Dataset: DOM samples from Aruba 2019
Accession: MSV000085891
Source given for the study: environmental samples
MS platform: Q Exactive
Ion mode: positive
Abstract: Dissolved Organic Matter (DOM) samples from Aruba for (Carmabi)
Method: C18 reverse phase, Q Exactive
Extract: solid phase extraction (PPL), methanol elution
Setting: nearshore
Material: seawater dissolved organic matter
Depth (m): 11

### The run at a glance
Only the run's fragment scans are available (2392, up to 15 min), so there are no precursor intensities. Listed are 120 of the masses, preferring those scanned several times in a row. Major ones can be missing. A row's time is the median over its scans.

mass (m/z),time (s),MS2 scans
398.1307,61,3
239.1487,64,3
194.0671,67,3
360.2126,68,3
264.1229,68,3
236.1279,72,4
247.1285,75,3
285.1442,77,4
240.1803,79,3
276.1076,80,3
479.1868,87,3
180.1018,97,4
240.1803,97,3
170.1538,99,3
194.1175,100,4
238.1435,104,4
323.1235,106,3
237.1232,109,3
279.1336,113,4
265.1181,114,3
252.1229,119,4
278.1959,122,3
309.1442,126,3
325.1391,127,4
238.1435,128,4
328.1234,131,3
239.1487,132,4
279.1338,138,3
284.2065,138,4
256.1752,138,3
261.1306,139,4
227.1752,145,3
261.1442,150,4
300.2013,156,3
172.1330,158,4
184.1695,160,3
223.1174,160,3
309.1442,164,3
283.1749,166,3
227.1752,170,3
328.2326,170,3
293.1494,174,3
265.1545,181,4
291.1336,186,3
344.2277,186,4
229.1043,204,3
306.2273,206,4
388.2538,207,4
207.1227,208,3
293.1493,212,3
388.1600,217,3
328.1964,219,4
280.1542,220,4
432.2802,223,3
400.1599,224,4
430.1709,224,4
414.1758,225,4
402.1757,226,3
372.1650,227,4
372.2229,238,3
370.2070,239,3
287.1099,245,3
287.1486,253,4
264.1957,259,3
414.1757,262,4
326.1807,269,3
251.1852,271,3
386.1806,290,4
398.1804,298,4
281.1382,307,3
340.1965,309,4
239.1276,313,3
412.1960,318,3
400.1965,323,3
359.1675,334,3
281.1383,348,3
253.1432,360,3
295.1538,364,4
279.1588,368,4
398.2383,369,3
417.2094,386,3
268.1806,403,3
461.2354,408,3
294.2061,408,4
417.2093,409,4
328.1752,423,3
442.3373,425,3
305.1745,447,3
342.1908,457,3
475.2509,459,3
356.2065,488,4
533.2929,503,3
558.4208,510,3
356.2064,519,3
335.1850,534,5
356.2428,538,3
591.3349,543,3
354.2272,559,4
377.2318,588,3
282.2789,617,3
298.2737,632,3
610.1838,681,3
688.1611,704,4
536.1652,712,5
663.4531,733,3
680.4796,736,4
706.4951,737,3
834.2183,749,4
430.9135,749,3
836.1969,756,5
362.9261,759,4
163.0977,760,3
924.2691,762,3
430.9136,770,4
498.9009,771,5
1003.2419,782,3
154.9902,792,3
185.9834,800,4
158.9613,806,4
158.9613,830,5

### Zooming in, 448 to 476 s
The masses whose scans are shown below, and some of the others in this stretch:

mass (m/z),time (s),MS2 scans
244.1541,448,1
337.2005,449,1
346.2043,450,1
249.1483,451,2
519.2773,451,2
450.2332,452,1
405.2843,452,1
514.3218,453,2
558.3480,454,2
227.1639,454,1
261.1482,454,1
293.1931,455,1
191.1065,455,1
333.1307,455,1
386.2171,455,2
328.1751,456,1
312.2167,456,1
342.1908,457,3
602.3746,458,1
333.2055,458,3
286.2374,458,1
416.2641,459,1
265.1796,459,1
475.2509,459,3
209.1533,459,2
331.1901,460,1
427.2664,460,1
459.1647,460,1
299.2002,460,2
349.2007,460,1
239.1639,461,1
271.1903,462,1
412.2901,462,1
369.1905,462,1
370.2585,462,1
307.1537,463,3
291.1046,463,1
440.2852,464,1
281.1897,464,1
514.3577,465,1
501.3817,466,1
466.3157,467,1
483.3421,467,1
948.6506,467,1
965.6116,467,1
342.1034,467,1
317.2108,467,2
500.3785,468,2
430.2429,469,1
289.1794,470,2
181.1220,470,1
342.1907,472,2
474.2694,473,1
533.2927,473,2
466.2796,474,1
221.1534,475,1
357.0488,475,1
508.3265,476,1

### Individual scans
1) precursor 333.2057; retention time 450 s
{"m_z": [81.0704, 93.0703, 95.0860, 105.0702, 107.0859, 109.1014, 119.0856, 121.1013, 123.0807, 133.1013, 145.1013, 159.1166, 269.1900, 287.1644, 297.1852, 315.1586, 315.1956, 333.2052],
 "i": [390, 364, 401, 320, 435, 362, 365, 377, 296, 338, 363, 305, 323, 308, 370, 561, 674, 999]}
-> Ion formula C20H29O4+; adduct and structure open.
Assigned peaks: 81.0704 C6H9+; 93.0703 C7H9+; 95.0860 C7H11+; 105.0702 C8H9+; 107.0859 C8H11+; 109.1014 C8H13+; 119.0856 C9H11+; 121.1013 C9H13+; 123.0807 C8H11O+; 133.1013 C10H13+; 145.1013 C11H13+; 159.1166 C12H15+; 269.1900 C19H25O+; 287.1644 C18H23O3+; 297.1852 C20H25O2+; 315.1956 C20H27O3+; 333.2052 C20H29O4+ (precursor)

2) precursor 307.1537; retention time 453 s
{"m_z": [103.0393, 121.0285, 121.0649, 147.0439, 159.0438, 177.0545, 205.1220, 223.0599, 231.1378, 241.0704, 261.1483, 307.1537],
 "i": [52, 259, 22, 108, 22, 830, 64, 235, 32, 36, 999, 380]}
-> Ion formula C17H23O5+; adduct and structure open.
Assigned peaks: 103.0393 C4H7O3+; 121.0285 C7H5O2+; 147.0439 C9H7O2+; 177.0545 C10H9O3+; 205.1220 C13H17O2+; 223.0599 C11H11O5+; 261.1483 C16H21O3+; 307.1537 C17H23O5+ (precursor)

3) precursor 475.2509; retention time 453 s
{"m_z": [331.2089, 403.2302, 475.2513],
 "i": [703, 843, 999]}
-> Likely formula C21H40O10 ([M+Na]+, ion C21H40NaO10+). Likely class: Carboxylic acids and derivatives.
Assigned peaks: 331.2089 C15H32NaO6+; 403.2302 C18H36NaO8+; 475.2513 C21H40NaO10+ (precursor)

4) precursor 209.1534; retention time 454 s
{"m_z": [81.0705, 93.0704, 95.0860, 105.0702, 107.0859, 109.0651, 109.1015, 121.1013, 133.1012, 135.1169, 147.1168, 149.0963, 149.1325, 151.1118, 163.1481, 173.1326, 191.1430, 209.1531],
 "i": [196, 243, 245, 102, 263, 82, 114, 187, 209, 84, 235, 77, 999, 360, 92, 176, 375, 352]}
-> Ion formula C13H21O2+; adduct and structure open.
Assigned peaks: 81.0705 C6H9+; 93.0704 C7H9+; 95.0860 C7H11+; 105.0702 C8H9+; 107.0859 C8H11+; 109.0651 C7H9O+; 109.1015 C8H13+; 121.1013 C9H13+; 133.1012 C10H13+; 135.1169 C10H15+; 147.1168 C11H15+; 149.0963 C10H13O+; 149.1325 C11H17+; 151.1118 C10H15O+; 163.1481 C12H19+; 173.1326 C13H17+; 191.1430 C13H19O+; 209.1531 C13H21O2+ (precursor)

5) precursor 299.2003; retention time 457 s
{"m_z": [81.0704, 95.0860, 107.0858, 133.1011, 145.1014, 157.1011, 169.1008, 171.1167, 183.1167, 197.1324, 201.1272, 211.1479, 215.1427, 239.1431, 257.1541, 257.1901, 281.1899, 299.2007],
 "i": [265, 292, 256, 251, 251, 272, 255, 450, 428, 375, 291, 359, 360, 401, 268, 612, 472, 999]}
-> Ion formula C20H27O2+; adduct and structure open.
Assigned peaks: 81.0704 C6H9+; 95.0860 C7H11+; 107.0858 C8H11+; 133.1011 C10H13+; 145.1014 C11H13+; 157.1011 C12H13+; 169.1008 C13H13+; 171.1167 C13H15+; 183.1167 C14H15+; 197.1324 C15H17+; 201.1272 C14H17O+; 211.1479 C16H19+; 215.1427 C15H19O+; 239.1431 C17H19O+; 257.1541 C17H21O2+; 257.1901 C18H25O+; 281.1899 C20H25O+; 299.2007 C20H27O2+ (precursor)

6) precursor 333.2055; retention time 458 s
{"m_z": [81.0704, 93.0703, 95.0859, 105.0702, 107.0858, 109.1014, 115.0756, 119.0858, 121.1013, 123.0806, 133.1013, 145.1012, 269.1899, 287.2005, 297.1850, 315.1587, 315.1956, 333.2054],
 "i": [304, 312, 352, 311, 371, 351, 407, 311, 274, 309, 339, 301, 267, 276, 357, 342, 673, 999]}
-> Likely formula C20H28O4 ([M+H]+, ion C20H29O4+).
Assigned peaks: 81.0704 C6H9+; 93.0703 C7H9+; 95.0859 C7H11+; 105.0702 C8H9+; 107.0858 C8H11+; 109.1014 C8H13+; 115.0756 C6H11O2+; 119.0858 C9H11+; 121.1013 C9H13+; 123.0806 C8H11O+; 133.1013 C10H13+; 145.1012 C11H13+; 269.1899 C19H25O+; 287.2005 C19H27O2+; 297.1850 C20H25O2+; 315.1956 C20H27O3+; 333.2054 C20H29O4+ (precursor)

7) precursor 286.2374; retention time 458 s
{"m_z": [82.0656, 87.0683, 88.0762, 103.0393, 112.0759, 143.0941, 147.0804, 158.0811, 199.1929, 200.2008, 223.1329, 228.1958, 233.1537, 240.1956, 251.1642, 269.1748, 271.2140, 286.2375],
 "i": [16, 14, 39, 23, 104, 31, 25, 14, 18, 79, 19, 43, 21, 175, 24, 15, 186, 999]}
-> Best ion formula, uncertain: C16H32NO3+.
Assigned peaks: 82.0656 C5H8N+; 88.0762 C4H10NO+; 103.0393 C4H7O3+; 112.0759 C6H10NO+; 147.0804 C10H11O+; 158.0811 C7H12NO3+; 200.2008 C12H26NO+; 228.1958 C13H26NO2+; 240.1956 C14H26NO2+; 286.2375 C16H32NO3+ (precursor)

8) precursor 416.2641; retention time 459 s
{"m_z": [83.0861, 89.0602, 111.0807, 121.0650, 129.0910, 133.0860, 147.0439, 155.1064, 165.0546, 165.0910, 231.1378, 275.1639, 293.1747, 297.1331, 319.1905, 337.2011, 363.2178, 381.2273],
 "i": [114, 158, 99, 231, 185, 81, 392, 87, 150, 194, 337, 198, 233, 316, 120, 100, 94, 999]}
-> Likely formula C21H34O7 ([M+NH4]+, ion C21H38NO7+).
Assigned peaks: 83.0861 C6H11+; 89.0602 C4H9O2+; 111.0807 C7H11O+; 121.0650 C8H9O+; 129.0910 C7H13O2+; 133.0860 C6H13O3+; 147.0439 C9H7O2+; 155.1064 C9H15O2+; 165.0546 C9H9O3+; 165.0910 C10H13O2+; 319.1905 C19H27O4+; 337.2011 C19H29O5+; 363.2178 C21H31O5+; 381.2273 C21H33O6+

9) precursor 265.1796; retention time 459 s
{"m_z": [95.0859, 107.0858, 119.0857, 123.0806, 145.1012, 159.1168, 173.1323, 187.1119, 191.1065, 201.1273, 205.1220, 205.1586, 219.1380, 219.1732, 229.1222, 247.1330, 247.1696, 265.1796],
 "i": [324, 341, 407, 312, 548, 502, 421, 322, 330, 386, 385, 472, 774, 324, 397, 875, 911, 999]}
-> Ion formula C16H25O3+; adduct and structure open.
Assigned peaks: 95.0859 C7H11+; 107.0858 C8H11+; 119.0857 C9H11+; 123.0806 C8H11O+; 145.1012 C11H13+; 159.1168 C12H15+; 173.1323 C13H17+; 187.1119 C13H15O+; 191.1065 C12H15O2+; 201.1273 C14H17O+; 205.1220 C13H17O2+; 205.1586 C14H21O+; 219.1380 C14H19O2+; 247.1696 C16H23O2+; 265.1796 C16H25O3+ (precursor)

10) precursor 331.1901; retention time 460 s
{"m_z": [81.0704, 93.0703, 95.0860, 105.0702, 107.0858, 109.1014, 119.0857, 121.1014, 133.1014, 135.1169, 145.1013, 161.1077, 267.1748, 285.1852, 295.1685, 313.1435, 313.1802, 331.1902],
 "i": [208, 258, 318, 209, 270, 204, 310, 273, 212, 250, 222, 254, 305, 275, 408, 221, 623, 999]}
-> Ion formula C20H27O4+; adduct and structure open.
Assigned peaks: 81.0704 C6H9+; 93.0703 C7H9+; 95.0860 C7H11+; 105.0702 C8H9+; 107.0858 C8H11+; 109.1014 C8H13+; 119.0857 C9H11+; 121.1014 C9H13+; 133.1014 C10H13+; 135.1169 C10H15+; 145.1013 C11H13+; 267.1748 C19H23O+; 285.1852 C19H25O2+; 313.1802 C20H25O3+; 331.1902 C20H27O4+ (precursor)

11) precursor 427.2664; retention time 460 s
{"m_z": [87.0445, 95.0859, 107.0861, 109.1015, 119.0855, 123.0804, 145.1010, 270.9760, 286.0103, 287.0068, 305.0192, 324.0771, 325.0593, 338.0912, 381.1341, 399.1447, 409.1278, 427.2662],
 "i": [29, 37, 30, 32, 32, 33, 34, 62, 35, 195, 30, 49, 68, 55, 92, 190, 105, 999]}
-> Ion formula C21H40NaO7+; adduct and structure open. This ion alone may not settle the call.

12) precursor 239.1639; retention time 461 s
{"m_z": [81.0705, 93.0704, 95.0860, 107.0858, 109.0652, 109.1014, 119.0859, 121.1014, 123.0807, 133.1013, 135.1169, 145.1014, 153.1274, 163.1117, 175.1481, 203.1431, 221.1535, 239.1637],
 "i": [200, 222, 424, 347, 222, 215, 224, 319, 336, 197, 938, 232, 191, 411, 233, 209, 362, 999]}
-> Ion formula C14H23O3+; adduct and structure open.
Assigned peaks: 81.0705 C6H9+; 93.0704 C7H9+; 95.0860 C7H11+; 107.0858 C8H11+; 109.0652 C7H9O+; 109.1014 C8H13+; 119.0859 C9H11+; 121.1014 C9H13+; 123.0807 C8H11O+; 133.1013 C10H13+; 135.1169 C10H15+; 145.1014 C11H13+; 153.1274 C10H17O+; 163.1117 C11H15O+; 175.1481 C13H19+; 203.1431 C14H19O+; 221.1535 C14H21O2+; 239.1637 C14H23O3+ (precursor)

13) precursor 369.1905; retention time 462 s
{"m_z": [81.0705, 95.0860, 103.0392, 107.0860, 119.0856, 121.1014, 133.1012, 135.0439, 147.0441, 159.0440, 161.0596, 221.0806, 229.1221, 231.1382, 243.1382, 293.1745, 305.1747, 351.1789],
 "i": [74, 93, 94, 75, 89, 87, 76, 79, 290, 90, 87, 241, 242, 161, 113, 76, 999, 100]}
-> Best ion formula, uncertain: C19H29O7+.
Assigned peaks: 81.0705 C6H9+; 95.0860 C7H11+; 103.0392 C4H7O3+; 107.0860 C8H11+; 119.0856 C9H11+; 121.1014 C9H13+; 133.1012 C10H13+; 135.0439 C8H7O2+; 147.0441 C9H7O2+; 159.0440 C10H7O2+; 161.0596 C10H9O2+; 221.0806 C12H13O4+; 231.1382 C15H19O2+; 243.1382 C16H19O2+; 293.1745 C17H25O4+; 305.1747 C18H25O4+

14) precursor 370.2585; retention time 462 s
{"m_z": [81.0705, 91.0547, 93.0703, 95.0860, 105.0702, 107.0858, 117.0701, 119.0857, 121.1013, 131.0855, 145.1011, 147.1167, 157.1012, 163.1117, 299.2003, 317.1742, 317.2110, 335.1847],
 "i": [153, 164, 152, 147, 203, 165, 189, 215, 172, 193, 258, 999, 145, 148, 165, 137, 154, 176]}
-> Likely formula C20H32O5 ([M+NH4]+, ion C20H36NO5+).
Assigned peaks: 81.0705 C6H9+; 91.0547 C7H7+; 93.0703 C7H9+; 95.0860 C7H11+; 105.0702 C8H9+; 107.0858 C8H11+; 117.0701 C9H9+; 119.0857 C9H11+; 121.1013 C9H13+; 131.0855 C10H11+; 145.1011 C11H13+; 147.1167 C11H15+; 157.1012 C12H13+; 163.1117 C11H15O+; 299.2003 C20H27O2+; 317.2110 C20H29O3+
Structure candidates for C20H32O5 [M+NH4]+, most likely first: PGF3alpha (LMFA03010138), CCC=CCC(O)C=CC1C(O)CC(O)C1CC=CCCCC(=O)O 11%; none of these 89%

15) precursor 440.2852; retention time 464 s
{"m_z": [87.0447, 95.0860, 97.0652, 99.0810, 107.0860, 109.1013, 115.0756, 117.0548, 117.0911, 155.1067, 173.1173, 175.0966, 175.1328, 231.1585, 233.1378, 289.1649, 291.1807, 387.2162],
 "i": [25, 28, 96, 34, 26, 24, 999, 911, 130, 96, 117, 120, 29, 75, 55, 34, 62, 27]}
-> Likely formula C20H38O9 ([M+NH4]+, ion C20H42NO9+).
Assigned peaks: 97.0652 C6H9O+; 115.0756 C6H11O2+; 117.0548 C5H9O3+; 117.0911 C6H13O2+; 155.1067 C9H15O2+; 173.1173 C9H17O3+; 175.0966 C8H15O4+; 231.1585 C12H23O4+; 233.1378 C11H21O5+; 291.1807 C14H27O6+

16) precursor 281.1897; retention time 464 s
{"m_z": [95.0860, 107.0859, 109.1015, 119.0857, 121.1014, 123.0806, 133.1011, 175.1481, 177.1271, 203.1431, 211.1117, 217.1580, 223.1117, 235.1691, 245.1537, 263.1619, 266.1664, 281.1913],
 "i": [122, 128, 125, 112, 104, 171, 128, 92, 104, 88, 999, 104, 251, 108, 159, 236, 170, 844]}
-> Ion formula C20H25O+; adduct and structure open.
Assigned peaks: 95.0860 C7H11+; 107.0859 C8H11+; 109.1015 C8H13+; 119.0857 C9H11+; 121.1014 C9H13+; 123.0806 C8H11O+; 133.1011 C10H13+; 175.1481 C13H19+; 177.1271 C12H17O+; 203.1431 C14H19O+; 211.1117 C15H15O+; 223.1117 C16H15O+; 266.1664 C19H22O+•; 281.1913 C20H25O+ (precursor)

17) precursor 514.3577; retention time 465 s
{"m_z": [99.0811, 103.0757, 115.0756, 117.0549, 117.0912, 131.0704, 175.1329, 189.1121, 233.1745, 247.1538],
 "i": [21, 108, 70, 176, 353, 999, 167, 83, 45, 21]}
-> Likely formula C24H48O10 ([M+NH4]+, ion C24H52NO10+).
Assigned peaks: 103.0757 C5H11O2+; 115.0756 C6H11O2+; 117.0549 C5H9O3+; 117.0912 C6H13O2+; 131.0704 C6H11O3+; 175.1329 C9H19O3+; 189.1121 C9H17O4+; 233.1745 C12H25O4+
Structure candidates for C24H48O10 [M+NH4]+, most likely first: CC(O)COC(C)COC(C)COC(C)COC(C)COC(C)COC(C)COC(C)C(=O)O (in silico) 13%; CC(O)COC(C)COC(C)COC(C)COC(C)COC(C)COC(C)COCCC(=O)O 10%; CC(O)COC(C)COC(C)COC(C)C(=O)OC(C)COC(C)COC(C)COC(C)CO 4%; none of these 73%

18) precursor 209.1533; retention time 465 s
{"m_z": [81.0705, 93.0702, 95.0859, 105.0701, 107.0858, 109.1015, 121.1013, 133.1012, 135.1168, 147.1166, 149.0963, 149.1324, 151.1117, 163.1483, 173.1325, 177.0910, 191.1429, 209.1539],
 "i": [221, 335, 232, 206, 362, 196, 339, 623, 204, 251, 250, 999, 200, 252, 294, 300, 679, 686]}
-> Ion formula C13H21O2+; adduct and structure open.
Assigned peaks: 81.0705 C6H9+; 93.0702 C7H9+; 95.0859 C7H11+; 105.0701 C8H9+; 107.0858 C8H11+; 109.1015 C8H13+; 121.1013 C9H13+; 133.1012 C10H13+; 135.1168 C10H15+; 147.1166 C11H15+; 149.0963 C10H13O+; 149.1324 C11H17+; 151.1117 C10H15O+; 163.1483 C12H19+; 173.1325 C13H17+; 191.1429 C13H19O+; 209.1539 C13H21O2+ (precursor)

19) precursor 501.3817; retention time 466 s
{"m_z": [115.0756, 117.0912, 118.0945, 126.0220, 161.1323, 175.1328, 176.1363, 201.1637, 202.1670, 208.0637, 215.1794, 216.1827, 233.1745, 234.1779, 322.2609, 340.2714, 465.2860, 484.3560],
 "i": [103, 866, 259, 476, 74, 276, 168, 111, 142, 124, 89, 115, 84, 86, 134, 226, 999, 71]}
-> Ion formula C24H54NO9+; adduct and structure open. What was isolated is the M+1 isotope of that ion.

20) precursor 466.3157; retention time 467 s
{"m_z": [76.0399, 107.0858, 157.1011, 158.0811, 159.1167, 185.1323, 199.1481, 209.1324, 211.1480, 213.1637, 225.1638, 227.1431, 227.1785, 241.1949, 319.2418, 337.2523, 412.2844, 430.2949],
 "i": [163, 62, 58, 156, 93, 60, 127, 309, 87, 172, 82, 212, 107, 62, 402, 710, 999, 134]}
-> [M+H]+ of glycocholic acid (C26H43NO6); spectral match. C1(O)CCC2(C)C(C1)CC(O)C1C2CC(O)C2(C)C(C(C)CCC(=O)NCC(=O)O)CCC12.
Assigned peaks: 76.0399 C2H6NO2+; 107.0858 C8H11+; 157.1011 C12H13+; 158.0811 C7H12NO3+ (*C(C)CCC(=O)NCC(=O)O); 159.1167 C12H15+; 185.1323 C14H17+; 199.1481 C15H19+; 209.1324 C16H17+; 211.1480 C16H19+; 213.1637 C16H21+; 225.1638 C17H21+; 227.1431 C16H19O+; 241.1949 C18H25+; 319.2418 C24H31+; 337.2523 C24H33O+; 412.2844 C26H38NO3+; 430.2949 C26H40NO4+

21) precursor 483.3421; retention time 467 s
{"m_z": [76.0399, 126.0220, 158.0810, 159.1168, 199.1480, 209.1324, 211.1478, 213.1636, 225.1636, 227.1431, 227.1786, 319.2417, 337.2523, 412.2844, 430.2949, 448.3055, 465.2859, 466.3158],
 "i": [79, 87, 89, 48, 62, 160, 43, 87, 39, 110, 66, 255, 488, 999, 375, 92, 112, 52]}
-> Elutes with scan 20, and the two masses fit one molecule, C26H43NO6, as [M+H]+ there and [M+NH4]+ here. Formula C26H43NO6, ion [M+NH4]+. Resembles glycocholic acid (C12CC(O)CCC1(C)C1CC(O)C3(C)C(C(C)CCC(=O)NCC(=O)O)CCC3C1C(O)C2) but not peak for peak; possibly an isomer.
Assigned peaks: 76.0399 C2H6NO2+; 158.0810 C7H12NO3+; 159.1168 C12H15+; 199.1480 C15H19+; 209.1324 C16H17+; 211.1478 C16H19+; 213.1636 C16H21+; 225.1636 C17H21+; 227.1431 C16H19O+; 319.2417 C24H31+; 337.2523 C24H33O+; 412.2844 C26H38NO3+; 430.2949 C26H40NO4+

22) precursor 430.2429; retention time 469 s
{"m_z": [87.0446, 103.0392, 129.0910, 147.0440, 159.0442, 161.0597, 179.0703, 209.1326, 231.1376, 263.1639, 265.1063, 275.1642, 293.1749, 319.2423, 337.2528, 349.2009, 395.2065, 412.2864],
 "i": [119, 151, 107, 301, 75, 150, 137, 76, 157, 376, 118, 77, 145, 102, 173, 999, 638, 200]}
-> Likely formula C21H32O8 ([M+NH4]+, ion C21H36NO8+).
Assigned peaks: 87.0446 C4H7O2+; 103.0392 C4H7O3+; 129.0910 C7H13O2+; 147.0440 C9H7O2+; 159.0442 C10H7O2+; 161.0597 C10H9O2+; 179.0703 C10H11O3+; 209.1326 C16H17+; 231.1376 C15H19O2+; 263.1639 C16H23O3+; 293.1749 C17H25O4+; 349.2009 C20H29O5+; 395.2065 C21H31O7+

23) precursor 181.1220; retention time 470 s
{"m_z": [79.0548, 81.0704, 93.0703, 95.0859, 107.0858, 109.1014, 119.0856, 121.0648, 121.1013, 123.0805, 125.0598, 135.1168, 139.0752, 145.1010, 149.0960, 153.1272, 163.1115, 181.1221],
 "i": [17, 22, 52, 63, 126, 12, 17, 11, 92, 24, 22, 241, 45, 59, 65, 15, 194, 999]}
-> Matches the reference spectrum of Dihydroactinidiolide. Formula C11H16O2, ion [M+H]+, structure O1C(=O)C=C2C(C)(C)CCCC12C.
Assigned peaks: 79.0548 C6H7+; 81.0704 C6H9+; 93.0703 C7H9+; 95.0859 C7H11+; 107.0858 C8H11+; 109.1014 C8H13+; 119.0856 C9H11+; 121.0648 C8H9O+; 121.1013 C9H13+; 123.0805 C8H11O+; 125.0598 C7H9O2+; 135.1168 C10H15+; 139.0752 C8H11O2+; 145.1010 C11H13+; 153.1272 C10H17O+; 163.1115 C11H15O+; 181.1221 C11H17O2+ (precursor)

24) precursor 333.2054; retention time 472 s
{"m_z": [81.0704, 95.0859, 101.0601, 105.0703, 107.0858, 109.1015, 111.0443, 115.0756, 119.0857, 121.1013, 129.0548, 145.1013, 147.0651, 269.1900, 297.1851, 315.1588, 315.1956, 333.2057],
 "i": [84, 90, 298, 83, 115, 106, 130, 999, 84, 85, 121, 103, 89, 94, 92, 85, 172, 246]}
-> Ion formula C20H29O4+; adduct and structure open.
Assigned peaks: 81.0704 C6H9+; 95.0859 C7H11+; 101.0601 C5H9O2+; 105.0703 C8H9+; 107.0858 C8H11+; 109.1015 C8H13+; 111.0443 C6H7O2+; 115.0756 C6H11O2+; 119.0857 C9H11+; 121.1013 C9H13+; 129.0548 C6H9O3+; 145.1013 C11H13+; 147.0651 C6H11O4+; 269.1900 C19H25O+; 297.1851 C20H25O2+; 315.1956 C20H27O3+; 333.2057 C20H29O4+ (precursor)

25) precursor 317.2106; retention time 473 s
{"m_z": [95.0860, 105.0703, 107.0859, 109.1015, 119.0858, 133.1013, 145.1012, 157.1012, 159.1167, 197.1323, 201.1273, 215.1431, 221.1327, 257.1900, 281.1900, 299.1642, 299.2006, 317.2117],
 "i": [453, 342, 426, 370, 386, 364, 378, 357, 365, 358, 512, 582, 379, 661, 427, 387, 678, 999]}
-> Ion formula C20H29O3+; adduct and structure open.
Assigned peaks: 95.0860 C7H11+; 105.0703 C8H9+; 107.0859 C8H11+; 109.1015 C8H13+; 119.0858 C9H11+; 133.1013 C10H13+; 145.1012 C11H13+; 157.1012 C12H13+; 159.1167 C12H15+; 197.1323 C15H17+; 201.1273 C14H17O+; 215.1431 C15H19O+; 221.1327 C17H17+; 257.1900 C18H25O+; 281.1900 C20H25O+; 299.2006 C20H27O2+; 317.2117 C20H29O3+ (precursor)

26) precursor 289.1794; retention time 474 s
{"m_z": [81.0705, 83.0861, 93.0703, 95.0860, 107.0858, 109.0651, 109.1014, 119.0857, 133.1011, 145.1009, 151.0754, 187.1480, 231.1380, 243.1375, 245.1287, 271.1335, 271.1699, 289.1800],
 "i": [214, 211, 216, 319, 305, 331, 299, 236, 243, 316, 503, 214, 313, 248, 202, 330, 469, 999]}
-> Ion formula C18H25O3+; adduct and structure open.
Assigned peaks: 81.0705 C6H9+; 83.0861 C6H11+; 93.0703 C7H9+; 95.0860 C7H11+; 107.0858 C8H11+; 109.0651 C7H9O+; 109.1014 C8H13+; 119.0857 C9H11+; 133.1011 C10H13+; 145.1009 C11H13+; 151.0754 C9H11O2+; 187.1480 C14H19+; 231.1380 C15H19O2+; 243.1375 C16H19O2+; 271.1699 C18H23O2+; 289.1800 C18H25O3+ (precursor)

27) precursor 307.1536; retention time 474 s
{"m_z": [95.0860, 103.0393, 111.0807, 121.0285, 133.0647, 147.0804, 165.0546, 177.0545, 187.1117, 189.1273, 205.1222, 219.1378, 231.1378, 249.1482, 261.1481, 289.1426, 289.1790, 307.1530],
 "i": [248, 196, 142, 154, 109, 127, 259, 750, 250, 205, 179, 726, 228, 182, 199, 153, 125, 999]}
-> Ion formula C17H23O5+; adduct and structure open.
Assigned peaks: 95.0860 C7H11+; 103.0393 C4H7O3+; 111.0807 C7H11O+; 121.0285 C7H5O2+; 133.0647 C9H9O+; 147.0804 C10H11O+; 165.0546 C9H9O3+; 177.0545 C10H9O3+; 187.1117 C13H15O+; 189.1273 C13H17O+; 205.1222 C13H17O2+; 219.1378 C14H19O2+; 231.1378 C15H19O2+; 249.1482 C15H21O3+; 261.1481 C16H21O3+; 307.1530 C17H23O5+ (precursor)

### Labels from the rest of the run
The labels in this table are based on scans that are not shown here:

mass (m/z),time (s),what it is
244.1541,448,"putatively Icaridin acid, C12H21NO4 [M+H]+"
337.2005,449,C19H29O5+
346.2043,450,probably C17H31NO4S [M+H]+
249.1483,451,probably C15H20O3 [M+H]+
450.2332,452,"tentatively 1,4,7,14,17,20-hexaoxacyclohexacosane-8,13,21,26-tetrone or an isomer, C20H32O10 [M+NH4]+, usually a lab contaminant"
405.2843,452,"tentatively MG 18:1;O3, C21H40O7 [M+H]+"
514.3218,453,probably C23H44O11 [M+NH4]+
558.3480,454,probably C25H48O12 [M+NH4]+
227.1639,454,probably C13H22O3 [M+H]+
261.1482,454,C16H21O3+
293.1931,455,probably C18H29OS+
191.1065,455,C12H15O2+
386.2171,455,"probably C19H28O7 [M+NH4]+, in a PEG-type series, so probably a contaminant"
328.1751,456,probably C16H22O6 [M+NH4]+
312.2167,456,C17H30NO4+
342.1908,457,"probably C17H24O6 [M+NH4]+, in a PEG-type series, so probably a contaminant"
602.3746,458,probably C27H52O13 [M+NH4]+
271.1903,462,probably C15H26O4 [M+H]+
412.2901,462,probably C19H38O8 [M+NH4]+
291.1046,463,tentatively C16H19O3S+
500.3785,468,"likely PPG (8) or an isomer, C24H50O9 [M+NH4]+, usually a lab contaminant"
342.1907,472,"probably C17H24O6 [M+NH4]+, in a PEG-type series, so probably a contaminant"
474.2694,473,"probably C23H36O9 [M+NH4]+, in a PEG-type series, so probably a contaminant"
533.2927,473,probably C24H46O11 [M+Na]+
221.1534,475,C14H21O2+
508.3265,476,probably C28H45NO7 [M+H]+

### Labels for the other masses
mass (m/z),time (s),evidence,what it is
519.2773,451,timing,probably [M+Na]+ of the molecule that gives 514.3218 (C23H44O11)
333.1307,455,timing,probably [M+Na]+ of the molecule that gives 328.1751 (C16H22O6)
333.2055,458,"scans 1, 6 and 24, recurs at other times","probably C20H28O4 [M+H]+ (perhaps background, or a peak's tail)"
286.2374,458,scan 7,tentatively C16H32NO3+
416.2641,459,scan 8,probably C21H34O7 [M+NH4]+
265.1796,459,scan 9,C16H25O3+
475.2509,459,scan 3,probably C21H40O10 [M+Na]+
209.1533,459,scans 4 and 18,C13H21O2+
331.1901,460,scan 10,C20H27O4+
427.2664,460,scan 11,probably C21H40NaO7+
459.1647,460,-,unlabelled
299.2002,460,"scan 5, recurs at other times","C20H27O2+ (perhaps background, or a peak's tail)"
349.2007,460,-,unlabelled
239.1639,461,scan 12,C14H23O3+
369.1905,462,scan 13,tentatively C19H29O7+
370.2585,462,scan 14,probably C20H32O5 [M+NH4]+
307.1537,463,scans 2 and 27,C17H23O5+
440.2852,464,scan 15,probably C20H38O9 [M+NH4]+
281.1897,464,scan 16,C20H25O+
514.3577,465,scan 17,probably C24H48O10 [M+NH4]+
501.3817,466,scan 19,perhaps an isotope peak of C24H54NO9+
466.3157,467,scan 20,"putatively glycocholic acid, C26H43NO6 [M+H]+"
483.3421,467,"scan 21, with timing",probably [M+NH4]+ of the molecule that gives 466.3157 (putatively glycocholic acid)
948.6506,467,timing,probably [2M+NH4]+ of the molecule that gives 466.3157 (putatively glycocholic acid)
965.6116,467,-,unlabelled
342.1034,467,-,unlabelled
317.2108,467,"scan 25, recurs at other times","C20H29O3+ (perhaps background, or a peak's tail)"
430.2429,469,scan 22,"probably C21H32O8 [M+NH4]+, in a PEG-type series, so probably a contaminant"
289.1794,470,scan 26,C18H25O3+
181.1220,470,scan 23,"putatively Dihydroactinidiolide, C11H16O2 [M+H]+"
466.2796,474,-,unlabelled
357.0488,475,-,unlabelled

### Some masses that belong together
- At 453 s, 2 masses probably come from one molecule, C23H44O11: 514.3218 [M+NH4]+ and 519.2773 [M+Na]+.
- At 456 s, 2 masses probably come from one molecule, C16H22O6: 328.1751 [M+NH4]+ and 333.1307 [M+Na]+.
- At 467 s, 3 masses probably come from one molecule, putatively glycocholic acid (C26H43NO6): 466.3157 [M+H]+, 483.3421 [M+NH4]+ and 948.6506 [2M+NH4]+.